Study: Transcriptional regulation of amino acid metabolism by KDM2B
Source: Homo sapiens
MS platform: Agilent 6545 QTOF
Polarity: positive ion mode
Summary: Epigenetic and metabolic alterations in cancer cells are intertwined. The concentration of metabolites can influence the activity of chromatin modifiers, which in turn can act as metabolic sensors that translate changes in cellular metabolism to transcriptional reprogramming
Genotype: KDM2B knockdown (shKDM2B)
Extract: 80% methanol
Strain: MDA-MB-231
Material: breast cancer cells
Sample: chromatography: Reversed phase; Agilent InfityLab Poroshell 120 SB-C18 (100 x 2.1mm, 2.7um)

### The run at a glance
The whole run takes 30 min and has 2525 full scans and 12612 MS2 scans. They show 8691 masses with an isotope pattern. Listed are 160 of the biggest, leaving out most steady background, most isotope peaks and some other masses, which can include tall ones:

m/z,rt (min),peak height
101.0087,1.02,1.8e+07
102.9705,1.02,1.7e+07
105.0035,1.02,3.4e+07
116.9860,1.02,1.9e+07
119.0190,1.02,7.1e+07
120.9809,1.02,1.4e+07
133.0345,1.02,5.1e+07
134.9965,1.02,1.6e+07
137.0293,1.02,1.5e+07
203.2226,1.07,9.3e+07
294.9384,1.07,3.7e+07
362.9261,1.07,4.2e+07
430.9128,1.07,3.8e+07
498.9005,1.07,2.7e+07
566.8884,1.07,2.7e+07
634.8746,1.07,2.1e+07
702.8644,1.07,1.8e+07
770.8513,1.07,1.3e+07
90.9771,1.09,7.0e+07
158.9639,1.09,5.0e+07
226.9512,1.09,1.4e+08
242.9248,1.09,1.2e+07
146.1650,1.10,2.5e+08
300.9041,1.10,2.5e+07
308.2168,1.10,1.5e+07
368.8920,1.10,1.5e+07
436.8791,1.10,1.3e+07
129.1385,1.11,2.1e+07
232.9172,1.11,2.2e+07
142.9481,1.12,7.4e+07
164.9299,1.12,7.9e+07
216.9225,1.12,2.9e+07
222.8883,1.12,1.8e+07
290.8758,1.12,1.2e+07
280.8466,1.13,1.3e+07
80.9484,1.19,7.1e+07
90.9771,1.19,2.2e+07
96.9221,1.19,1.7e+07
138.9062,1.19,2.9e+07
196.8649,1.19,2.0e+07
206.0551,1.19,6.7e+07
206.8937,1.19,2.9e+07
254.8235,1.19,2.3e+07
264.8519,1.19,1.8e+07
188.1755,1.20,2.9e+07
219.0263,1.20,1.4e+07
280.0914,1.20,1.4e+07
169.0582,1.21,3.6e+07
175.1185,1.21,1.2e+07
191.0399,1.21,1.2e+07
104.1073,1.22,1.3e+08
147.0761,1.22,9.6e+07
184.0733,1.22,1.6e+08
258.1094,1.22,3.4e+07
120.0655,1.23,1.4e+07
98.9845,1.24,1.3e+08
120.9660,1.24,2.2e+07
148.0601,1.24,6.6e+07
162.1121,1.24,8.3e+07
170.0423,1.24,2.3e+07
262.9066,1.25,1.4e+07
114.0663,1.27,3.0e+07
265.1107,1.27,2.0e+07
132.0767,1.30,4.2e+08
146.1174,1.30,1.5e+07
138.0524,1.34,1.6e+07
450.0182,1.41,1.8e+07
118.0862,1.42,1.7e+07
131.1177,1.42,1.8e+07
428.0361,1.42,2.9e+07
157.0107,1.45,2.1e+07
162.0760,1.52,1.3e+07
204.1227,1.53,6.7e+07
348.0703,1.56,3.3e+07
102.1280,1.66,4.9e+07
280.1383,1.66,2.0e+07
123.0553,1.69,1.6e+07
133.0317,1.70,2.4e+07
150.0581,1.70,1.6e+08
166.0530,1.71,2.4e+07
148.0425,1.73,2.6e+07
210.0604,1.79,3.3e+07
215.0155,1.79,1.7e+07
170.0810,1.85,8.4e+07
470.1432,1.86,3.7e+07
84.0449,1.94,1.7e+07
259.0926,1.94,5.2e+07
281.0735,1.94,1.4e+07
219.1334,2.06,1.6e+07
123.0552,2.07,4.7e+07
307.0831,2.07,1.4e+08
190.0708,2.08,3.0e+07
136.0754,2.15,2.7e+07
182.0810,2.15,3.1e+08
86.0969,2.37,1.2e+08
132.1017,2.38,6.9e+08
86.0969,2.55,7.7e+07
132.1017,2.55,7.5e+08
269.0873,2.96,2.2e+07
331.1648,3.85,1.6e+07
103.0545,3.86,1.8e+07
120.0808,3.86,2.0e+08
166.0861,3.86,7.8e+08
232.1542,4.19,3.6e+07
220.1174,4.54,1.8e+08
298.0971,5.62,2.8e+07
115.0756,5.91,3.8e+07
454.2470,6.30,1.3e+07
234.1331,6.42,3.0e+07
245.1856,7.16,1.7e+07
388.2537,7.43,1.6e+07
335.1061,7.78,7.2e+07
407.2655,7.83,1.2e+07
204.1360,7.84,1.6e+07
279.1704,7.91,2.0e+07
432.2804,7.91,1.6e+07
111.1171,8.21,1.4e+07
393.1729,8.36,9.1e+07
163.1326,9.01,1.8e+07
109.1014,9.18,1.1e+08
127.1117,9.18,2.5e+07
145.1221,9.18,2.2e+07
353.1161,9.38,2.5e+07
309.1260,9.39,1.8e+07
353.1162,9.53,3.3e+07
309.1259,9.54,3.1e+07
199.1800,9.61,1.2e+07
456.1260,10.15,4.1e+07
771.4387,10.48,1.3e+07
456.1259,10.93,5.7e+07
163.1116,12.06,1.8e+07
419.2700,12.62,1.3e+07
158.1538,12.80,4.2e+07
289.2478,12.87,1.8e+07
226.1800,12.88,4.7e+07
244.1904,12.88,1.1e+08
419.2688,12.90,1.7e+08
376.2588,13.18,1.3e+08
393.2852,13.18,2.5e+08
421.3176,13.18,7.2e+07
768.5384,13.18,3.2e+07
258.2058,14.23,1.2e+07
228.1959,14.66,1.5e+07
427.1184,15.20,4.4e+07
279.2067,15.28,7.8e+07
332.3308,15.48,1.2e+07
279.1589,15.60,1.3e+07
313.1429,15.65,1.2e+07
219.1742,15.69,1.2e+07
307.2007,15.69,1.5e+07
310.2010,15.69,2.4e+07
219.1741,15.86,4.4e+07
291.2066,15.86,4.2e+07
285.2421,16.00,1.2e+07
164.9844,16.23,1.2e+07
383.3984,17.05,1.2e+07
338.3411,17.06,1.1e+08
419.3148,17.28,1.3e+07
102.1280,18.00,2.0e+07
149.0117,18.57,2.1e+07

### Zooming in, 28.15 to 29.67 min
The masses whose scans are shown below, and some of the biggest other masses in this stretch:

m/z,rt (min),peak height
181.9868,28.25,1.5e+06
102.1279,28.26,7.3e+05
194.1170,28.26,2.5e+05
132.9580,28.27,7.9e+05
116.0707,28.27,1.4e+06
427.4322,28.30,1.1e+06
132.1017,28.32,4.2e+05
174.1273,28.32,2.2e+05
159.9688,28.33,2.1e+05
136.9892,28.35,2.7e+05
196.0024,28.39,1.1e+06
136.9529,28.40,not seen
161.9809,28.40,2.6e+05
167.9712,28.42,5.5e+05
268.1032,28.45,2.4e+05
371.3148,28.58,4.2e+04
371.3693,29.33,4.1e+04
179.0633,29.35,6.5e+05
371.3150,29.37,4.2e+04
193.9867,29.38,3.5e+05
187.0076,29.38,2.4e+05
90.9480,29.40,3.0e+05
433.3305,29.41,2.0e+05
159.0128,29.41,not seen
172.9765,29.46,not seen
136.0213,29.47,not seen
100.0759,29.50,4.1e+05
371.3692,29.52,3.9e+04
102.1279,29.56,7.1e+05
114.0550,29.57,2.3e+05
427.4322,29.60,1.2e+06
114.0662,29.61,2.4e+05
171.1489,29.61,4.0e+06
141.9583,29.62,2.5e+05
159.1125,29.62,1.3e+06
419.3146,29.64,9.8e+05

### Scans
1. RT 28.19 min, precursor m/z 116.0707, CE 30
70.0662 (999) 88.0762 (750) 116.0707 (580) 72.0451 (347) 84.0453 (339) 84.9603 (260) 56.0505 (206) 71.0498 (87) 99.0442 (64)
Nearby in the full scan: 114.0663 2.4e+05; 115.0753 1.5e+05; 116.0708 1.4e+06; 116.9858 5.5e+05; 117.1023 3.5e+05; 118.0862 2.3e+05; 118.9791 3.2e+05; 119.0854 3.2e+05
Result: Likely formula C5H9NO2 ([M+H]+, ion C5H10NO2+). Estimated probability 0.77.
Peak formulas, by exact mass:
m/z 56.0505 C3H6N+ (C2H4O2 lost)
m/z 70.0662 C4H8N+ (CH2O2 lost)
m/z 71.0498 C4H7O+ (CH3NO lost)
m/z 72.0451 C3H6NO+ (C2H4O lost)
m/z 84.0453 C4H6NO+ (CH4O lost)
m/z 88.0762 C4H10NO+ (CO lost)
m/z 99.0442 C5H7O2+ (NH3 lost)
m/z 116.0707 precursor

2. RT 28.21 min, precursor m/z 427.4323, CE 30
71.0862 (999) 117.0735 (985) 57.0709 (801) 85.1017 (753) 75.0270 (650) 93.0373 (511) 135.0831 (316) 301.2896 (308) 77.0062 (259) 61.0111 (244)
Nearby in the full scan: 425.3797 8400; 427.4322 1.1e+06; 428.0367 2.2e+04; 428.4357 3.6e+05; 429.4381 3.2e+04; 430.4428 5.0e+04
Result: Fragments with one fitting formula: 85.1017 C6H13+, 71.0862 C5H11+.

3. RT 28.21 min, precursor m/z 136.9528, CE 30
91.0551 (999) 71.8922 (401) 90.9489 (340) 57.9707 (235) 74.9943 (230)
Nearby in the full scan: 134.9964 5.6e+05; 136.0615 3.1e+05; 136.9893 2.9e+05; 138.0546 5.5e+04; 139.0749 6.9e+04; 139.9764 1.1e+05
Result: Likely inorganic or metal-containing ion. A better scan would help confirm this. Estimated probability 0.78.

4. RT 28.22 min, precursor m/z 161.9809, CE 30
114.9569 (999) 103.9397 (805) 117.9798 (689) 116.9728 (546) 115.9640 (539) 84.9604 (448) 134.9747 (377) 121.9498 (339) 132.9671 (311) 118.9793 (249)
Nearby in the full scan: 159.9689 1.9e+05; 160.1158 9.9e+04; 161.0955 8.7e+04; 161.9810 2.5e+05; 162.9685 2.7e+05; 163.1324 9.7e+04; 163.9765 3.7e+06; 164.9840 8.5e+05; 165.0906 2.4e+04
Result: Likely inorganic or metal-containing ion. Estimated probability 0.80.

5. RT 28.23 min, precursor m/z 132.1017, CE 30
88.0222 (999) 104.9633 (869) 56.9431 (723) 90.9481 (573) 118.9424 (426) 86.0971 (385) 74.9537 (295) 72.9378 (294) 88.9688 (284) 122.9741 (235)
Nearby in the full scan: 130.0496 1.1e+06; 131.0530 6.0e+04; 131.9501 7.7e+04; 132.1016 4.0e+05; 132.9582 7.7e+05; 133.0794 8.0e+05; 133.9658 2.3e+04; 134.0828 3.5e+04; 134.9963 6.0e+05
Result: Composition C6H14NO2+; not identified further. Some main peaks are unassigned, so the spectrum may be mixed.

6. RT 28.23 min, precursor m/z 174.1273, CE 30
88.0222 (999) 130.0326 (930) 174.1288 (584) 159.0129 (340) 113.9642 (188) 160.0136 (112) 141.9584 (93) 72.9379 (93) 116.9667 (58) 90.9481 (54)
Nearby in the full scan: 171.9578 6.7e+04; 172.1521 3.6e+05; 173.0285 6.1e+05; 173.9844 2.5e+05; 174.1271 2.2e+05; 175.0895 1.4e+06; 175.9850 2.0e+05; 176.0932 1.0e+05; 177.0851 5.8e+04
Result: Ion formula probably C12H16N+. The call may need more than this one scan. Some main peaks are unassigned, so the spectrum may be mixed. The spectrum may be mixed.

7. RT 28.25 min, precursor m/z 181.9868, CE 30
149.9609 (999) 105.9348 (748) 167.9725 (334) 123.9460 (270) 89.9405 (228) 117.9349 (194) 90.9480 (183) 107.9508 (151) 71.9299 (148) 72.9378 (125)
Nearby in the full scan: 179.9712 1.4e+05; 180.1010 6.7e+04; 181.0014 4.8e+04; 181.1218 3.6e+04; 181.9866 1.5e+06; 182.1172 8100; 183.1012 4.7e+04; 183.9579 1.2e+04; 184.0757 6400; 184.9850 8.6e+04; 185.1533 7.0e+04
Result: Likely inorganic or metal-containing ion. Estimated probability 0.80.

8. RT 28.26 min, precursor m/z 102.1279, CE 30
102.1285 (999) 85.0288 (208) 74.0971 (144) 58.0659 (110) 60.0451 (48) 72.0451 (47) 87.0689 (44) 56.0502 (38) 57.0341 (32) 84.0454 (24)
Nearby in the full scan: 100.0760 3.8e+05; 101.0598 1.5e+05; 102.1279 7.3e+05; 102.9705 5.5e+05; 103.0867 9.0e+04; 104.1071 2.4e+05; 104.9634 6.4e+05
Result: Likely formula C6H15N ([M+H]+, ion C6H16N+).

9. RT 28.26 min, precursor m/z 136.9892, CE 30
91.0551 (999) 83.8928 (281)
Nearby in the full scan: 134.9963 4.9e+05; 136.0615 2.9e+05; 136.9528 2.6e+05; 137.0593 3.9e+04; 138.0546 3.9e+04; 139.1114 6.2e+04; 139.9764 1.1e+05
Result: Likely inorganic or metal-containing ion. A better scan would help confirm this. Estimated probability 0.78.

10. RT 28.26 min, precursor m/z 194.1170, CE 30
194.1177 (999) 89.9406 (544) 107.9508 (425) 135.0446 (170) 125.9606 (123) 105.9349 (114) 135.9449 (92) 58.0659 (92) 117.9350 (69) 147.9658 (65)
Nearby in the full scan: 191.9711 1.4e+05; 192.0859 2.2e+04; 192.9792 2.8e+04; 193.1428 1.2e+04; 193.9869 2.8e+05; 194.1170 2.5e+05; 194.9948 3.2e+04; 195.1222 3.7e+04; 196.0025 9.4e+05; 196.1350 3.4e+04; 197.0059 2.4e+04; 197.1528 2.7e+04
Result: Ion formula probably C11H16NO2+. Some main peaks are unassigned, so the spectrum may be mixed. The spectrum may be mixed.

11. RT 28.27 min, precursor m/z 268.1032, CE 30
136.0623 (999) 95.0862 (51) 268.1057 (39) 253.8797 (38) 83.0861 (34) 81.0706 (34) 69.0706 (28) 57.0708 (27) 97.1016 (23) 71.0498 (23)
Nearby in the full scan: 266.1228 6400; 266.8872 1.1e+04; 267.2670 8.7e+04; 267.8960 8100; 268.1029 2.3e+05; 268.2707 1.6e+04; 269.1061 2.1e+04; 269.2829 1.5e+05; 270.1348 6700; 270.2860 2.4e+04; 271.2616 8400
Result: [M+H]+ of C10H13N5O4; best candidate, uncertain: Adenosine, Nc1ncnc2c1ncn2C1OC(CO)C(O)C1O. Estimated probability 0.54.
Peak formulas, by exact mass:
m/z 95.0862 C7H11+
m/z 136.0623 C5H6N5+
m/z 268.1057 precursor
Possible structures for C10H13N5O4 [M+H]+ (probability):
Adenosine, Nc1ncnc2c1ncn2C1OC(CO)C(O)C1O 54%
not listed 46%

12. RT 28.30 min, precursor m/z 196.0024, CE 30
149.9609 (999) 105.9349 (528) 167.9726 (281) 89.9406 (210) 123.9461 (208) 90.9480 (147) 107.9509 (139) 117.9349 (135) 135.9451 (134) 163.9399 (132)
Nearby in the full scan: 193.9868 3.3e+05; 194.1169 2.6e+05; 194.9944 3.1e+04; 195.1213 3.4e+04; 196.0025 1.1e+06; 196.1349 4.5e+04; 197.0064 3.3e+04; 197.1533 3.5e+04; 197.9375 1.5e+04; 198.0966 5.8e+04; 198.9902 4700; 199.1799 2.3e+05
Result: Likely inorganic or metal-containing ion. Estimated probability 0.80.

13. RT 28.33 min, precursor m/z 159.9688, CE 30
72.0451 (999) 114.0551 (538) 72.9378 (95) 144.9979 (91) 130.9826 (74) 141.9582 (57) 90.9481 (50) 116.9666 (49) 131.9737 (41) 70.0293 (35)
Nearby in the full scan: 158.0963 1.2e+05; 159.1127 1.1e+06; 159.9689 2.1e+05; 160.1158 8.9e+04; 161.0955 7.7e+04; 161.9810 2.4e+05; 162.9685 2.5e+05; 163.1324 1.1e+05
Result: Likely inorganic or metal-containing ion. A better scan would help confirm this. Estimated probability 0.78.

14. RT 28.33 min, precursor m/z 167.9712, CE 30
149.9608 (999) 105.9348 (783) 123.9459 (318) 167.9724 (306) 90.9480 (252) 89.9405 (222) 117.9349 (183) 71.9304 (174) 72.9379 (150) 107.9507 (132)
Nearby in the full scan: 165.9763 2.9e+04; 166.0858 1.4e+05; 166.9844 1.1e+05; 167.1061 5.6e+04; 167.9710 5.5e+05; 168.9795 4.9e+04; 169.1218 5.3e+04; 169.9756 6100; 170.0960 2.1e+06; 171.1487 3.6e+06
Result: Likely inorganic or metal-containing ion. Estimated probability 0.80.

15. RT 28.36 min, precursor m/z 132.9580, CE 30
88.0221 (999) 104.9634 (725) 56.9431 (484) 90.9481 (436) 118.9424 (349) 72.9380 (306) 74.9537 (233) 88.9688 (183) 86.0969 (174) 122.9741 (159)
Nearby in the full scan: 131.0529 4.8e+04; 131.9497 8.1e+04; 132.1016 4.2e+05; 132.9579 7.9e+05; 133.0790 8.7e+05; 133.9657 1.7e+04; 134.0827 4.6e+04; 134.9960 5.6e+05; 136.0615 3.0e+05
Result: Likely inorganic or metal-containing ion. Estimated probability 0.80. The spectrum may be mixed.

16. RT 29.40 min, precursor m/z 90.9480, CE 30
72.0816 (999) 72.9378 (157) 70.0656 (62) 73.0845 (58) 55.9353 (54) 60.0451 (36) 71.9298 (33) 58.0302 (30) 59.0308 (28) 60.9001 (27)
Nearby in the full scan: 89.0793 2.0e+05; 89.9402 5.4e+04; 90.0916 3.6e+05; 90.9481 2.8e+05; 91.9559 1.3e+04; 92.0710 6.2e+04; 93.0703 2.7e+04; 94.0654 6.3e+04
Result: Losses from the precursor: H2O to 72.9378.

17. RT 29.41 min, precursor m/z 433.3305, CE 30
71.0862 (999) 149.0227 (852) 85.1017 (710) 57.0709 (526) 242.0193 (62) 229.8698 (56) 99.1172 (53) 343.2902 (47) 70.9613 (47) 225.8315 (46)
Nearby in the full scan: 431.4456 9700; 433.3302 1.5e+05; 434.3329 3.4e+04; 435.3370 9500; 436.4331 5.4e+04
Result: Ion formula probably C27H45O4+. The call may need more than this one scan. Estimated probability 0.80.
Peak formulas, by exact mass:
m/z 57.0709 C4H9+
m/z 71.0862 C5H11+
m/z 85.1017 C6H13+
m/z 99.1172 C7H15+

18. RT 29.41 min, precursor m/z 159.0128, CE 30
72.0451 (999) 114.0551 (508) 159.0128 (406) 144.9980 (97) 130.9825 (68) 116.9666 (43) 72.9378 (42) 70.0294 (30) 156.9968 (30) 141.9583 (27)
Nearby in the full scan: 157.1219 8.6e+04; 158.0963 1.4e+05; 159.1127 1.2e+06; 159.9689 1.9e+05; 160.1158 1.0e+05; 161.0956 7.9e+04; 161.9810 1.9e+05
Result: Likely inorganic or metal-containing ion. A better scan would help confirm this. Estimated probability 0.78.

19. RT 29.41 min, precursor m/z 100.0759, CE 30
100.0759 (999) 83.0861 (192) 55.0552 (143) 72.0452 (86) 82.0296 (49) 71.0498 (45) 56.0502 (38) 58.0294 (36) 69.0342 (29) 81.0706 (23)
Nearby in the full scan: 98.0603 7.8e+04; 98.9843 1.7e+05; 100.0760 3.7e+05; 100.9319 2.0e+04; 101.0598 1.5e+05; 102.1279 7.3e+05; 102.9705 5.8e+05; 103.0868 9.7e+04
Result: Ion formula probably C5H10NO+. Estimated probability 0.85.
Peak formulas, by exact mass:
m/z 55.0552 C4H7+ (CH3NO lost)
m/z 56.0502 C3H6N+ (C2H4O lost)
m/z 58.0294 C2H4NO+ (C3H6 lost)
m/z 69.0342 C4H5O+ (CH5N lost)
m/z 71.0498 C4H7O+ (CH3N lost)
m/z 72.0452 C3H6NO+ (C2H4 lost)
m/z 100.0759 precursor

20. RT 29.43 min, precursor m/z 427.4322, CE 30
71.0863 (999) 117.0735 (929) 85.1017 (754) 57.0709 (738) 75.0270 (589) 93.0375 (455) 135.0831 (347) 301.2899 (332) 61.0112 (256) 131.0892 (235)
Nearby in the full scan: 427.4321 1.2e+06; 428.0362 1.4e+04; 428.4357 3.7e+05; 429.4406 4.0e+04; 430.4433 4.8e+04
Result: Fragments with one fitting formula: 85.1017 C6H13+, 71.0863 C5H11+.

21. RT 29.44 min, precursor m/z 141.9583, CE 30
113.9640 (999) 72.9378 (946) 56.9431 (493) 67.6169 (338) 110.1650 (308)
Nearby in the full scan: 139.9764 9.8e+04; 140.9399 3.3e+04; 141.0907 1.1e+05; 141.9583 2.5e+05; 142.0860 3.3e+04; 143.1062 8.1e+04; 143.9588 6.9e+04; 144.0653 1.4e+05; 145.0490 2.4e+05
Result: Likely inorganic or metal-containing ion. A better scan would help confirm this. Estimated probability 0.78.

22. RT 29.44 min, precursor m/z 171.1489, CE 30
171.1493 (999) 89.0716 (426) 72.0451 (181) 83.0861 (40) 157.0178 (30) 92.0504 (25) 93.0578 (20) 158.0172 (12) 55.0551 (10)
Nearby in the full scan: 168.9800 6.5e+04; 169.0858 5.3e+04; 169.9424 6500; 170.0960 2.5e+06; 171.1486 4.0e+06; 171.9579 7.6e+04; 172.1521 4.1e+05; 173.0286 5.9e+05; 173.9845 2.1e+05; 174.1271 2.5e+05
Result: [M+H]+ of C9H18N2O; best candidate, uncertain: 3-Cyclohexyl-1,1-dimethylurea, CN(C)C(=O)NC1CCCCC1. Estimated probability 0.66.
Peak formulas, by exact mass:
m/z 72.0451 C3H6NO+ (C6H13N lost)
m/z 83.0861 C6H11+ (C3H8N2O lost)
m/z 89.0716 C3H9N2O+ (C6H10 lost)
m/z 92.0504 C6H6N+
m/z 171.1493 precursor
Possible structures for C9H18N2O [M+H]+ (probability):
3-Cyclohexyl-1,1-dimethylurea, CN(C)C(=O)NC1CCCCC1 66%
not listed 34%

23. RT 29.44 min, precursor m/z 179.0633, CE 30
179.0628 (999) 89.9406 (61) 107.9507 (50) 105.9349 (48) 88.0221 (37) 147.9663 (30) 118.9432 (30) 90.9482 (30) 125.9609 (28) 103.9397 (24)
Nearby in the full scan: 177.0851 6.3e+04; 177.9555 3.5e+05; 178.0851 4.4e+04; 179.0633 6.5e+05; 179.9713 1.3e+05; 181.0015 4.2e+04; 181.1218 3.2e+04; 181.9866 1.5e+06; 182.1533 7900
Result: Likely inorganic or metal-containing ion. Estimated probability 0.80.

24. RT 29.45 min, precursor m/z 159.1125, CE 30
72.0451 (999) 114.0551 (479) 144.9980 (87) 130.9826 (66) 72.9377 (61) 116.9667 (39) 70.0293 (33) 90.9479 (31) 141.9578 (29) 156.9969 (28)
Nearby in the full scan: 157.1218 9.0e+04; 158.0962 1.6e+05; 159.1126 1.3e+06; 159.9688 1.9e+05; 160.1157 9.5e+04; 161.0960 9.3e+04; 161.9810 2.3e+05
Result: Tentatively N,N-dimethylmorpholine-4-carboxamide, CN(C)C(=O)N1CCOCC1 or a related isomer (C7H14N2O2, [M+H]+). Estimated probability 0.51.
Peak formulas, by exact mass:
m/z 72.0451 C3H6NO+ (C4H9NO lost)
m/z 114.0551 C5H8NO2+ (C2H7N lost)
Possible structures for C7H14N2O2 [M+H]+ (probability):
N,N-dimethylmorpholine-4-carboxamide, CN(C)C(=O)N1CCOCC1 48%
not listed 52%

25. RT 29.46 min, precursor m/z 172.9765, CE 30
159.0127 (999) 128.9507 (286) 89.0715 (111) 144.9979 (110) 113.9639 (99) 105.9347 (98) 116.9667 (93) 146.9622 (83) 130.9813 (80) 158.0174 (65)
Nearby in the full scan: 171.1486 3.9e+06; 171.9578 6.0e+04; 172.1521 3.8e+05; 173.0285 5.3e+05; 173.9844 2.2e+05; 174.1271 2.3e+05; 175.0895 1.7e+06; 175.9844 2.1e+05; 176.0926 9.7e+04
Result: Likely inorganic or metal-containing ion. Estimated probability 0.80.

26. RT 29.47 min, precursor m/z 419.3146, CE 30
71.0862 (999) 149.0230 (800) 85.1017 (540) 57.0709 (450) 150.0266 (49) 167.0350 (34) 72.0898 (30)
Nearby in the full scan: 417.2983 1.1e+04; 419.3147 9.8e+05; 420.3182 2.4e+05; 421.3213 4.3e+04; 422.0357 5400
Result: Fragments with one fitting formula: 85.1017 C6H13+, 71.0862 C5H11+.

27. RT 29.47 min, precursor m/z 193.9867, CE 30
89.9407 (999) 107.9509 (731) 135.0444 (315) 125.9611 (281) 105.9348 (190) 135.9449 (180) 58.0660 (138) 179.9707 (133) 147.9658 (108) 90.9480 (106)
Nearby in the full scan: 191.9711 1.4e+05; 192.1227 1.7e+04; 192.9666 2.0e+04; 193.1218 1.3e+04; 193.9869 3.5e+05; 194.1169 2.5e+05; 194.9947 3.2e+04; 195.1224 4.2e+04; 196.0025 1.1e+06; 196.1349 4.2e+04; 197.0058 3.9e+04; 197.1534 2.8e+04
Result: Likely inorganic or metal-containing ion. Estimated probability 0.80.

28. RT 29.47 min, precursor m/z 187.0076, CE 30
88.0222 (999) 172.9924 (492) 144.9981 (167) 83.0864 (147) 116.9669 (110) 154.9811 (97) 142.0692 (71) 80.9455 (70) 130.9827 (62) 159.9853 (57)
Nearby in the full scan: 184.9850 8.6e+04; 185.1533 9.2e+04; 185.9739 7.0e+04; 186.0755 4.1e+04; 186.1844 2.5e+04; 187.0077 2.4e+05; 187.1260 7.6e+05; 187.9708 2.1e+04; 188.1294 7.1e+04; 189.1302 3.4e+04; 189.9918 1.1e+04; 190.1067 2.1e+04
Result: No confident match or formula. The spectrum may be mixed.

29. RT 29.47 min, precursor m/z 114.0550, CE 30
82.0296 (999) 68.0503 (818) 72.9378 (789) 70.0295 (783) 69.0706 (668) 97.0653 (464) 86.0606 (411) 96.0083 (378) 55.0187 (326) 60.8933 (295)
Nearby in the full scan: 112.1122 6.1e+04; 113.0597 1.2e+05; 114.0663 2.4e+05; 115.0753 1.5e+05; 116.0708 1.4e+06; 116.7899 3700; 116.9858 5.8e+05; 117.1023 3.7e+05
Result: Ion formula probably C5H8NO2+. May be an in-source fragment. Estimated probability 0.64.
Peak formulas, by exact mass:
m/z 55.0187 C3H3O+ (C2H5NO lost)
m/z 68.0503 C4H6N+ (CH2O2 lost)
m/z 70.0295 C3H4NO+ (C2H4O lost)
m/z 82.0296 C4H4NO+ (CH4O lost)
m/z 86.0606 C4H8NO+ (CO lost)

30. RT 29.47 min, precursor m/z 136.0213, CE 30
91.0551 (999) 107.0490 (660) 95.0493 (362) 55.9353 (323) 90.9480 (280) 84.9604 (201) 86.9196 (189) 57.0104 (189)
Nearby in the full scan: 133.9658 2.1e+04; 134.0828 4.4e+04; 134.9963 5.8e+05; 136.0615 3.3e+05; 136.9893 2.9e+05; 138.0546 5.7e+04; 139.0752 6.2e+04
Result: Likely inorganic or metal-containing ion. A better scan would help confirm this. Estimated probability 0.78.

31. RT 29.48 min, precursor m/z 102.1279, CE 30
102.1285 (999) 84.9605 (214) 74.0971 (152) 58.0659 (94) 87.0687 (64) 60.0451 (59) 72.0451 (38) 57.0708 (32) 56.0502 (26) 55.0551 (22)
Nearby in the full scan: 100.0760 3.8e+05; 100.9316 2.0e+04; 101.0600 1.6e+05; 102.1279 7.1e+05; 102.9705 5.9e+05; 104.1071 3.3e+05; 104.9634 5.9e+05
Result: Ion formula probably C6H16N+.

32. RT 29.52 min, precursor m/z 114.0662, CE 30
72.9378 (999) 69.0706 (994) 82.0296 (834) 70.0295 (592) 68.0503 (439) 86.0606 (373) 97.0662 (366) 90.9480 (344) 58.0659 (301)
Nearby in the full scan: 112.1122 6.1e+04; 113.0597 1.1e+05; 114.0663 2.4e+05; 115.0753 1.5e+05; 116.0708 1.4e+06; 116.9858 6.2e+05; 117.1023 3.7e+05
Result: Ion formula probably C4H8N3O+. The call may need more than this one scan.

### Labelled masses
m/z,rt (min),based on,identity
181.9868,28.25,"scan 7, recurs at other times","probably an inorganic or metal-containing ion (perhaps background, or a peak's tail)"
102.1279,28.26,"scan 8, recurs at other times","probably C6H15N [M+H]+ (perhaps background, or a peak's tail)"
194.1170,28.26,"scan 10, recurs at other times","tentatively C11H16NO2+ (the spectrum may be mixed) (perhaps background, or a peak's tail)"
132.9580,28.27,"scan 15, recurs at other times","probably an inorganic or metal-containing ion (perhaps background, or a peak's tail)"
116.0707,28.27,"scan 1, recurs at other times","probably C5H9NO2 [M+H]+ (perhaps background, or a peak's tail)"
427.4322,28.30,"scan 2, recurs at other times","not assigned (perhaps background, or a peak's tail)"
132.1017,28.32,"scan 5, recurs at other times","probably C6H14NO2+ (the spectrum may be mixed) (perhaps background, or a peak's tail)"
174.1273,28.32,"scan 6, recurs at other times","tentatively C12H16N+ (the spectrum may be mixed) (perhaps background, or a peak's tail)"
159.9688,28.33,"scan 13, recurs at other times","probably an inorganic or metal-containing ion (perhaps background, or a peak's tail)"
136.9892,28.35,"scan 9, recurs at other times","probably an inorganic or metal-containing ion (perhaps background, or a peak's tail)"
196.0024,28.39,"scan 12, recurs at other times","probably an inorganic or metal-containing ion (perhaps background, or a peak's tail)"
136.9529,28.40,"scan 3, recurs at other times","probably an inorganic or metal-containing ion (not in the survey scan, so doubtful) (perhaps background, or a peak's tail)"
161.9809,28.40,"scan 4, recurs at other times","probably an inorganic or metal-containing ion (perhaps background, or a peak's tail)"
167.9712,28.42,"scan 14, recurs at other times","probably an inorganic or metal-containing ion (perhaps background, or a peak's tail)"
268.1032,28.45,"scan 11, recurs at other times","tentatively Adenosine, C10H13N5O4 [M+H]+ (perhaps background, or a peak's tail)"
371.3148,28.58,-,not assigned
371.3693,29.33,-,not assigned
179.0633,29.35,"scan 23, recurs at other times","probably an inorganic or metal-containing ion (perhaps background, or a peak's tail)"
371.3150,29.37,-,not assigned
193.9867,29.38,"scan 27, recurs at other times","probably an inorganic or metal-containing ion (perhaps background, or a peak's tail)"
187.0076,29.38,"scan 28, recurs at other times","not assigned (perhaps background, or a peak's tail)"
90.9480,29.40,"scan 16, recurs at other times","not assigned (perhaps background, or a peak's tail)"
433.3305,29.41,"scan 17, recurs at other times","tentatively C27H45O4+ (perhaps background, or a peak's tail)"
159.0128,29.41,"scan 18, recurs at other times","probably an inorganic or metal-containing ion (not in the survey scan, so doubtful) (perhaps background, or a peak's tail)"
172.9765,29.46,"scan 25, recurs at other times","probably an inorganic or metal-containing ion (not in the survey scan, so doubtful) (perhaps background, or a peak's tail)"
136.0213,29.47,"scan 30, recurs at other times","probably an inorganic or metal-containing ion (not in the survey scan, so doubtful) (perhaps background, or a peak's tail)"
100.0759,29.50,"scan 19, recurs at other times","tentatively C5H10NO+ (perhaps background, or a peak's tail)"
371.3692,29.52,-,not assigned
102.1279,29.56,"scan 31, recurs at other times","tentatively C6H16N+ (perhaps background, or a peak's tail)"
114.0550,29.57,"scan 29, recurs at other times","tentatively C5H8NO2+ (perhaps background, or a peak's tail)"
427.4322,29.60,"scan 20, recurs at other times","not assigned (perhaps background, or a peak's tail)"
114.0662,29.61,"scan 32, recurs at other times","tentatively C4H8N3O+ (perhaps background, or a peak's tail)"
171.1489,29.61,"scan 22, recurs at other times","tentatively 3-Cyclohexyl-1,1-dimethylurea, C9H18N2O [M+H]+ (perhaps background, or a peak's tail)"
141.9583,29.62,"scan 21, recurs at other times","probably an inorganic or metal-containing ion (perhaps background, or a peak's tail)"
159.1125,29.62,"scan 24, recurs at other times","tentatively N,N-dimethylmorpholine-4-carboxamide or an isomer, C7H14N2O2 [M+H]+ (perhaps background, or a peak's tail)"
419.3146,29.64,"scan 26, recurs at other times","not assigned (perhaps background, or a peak's tail)"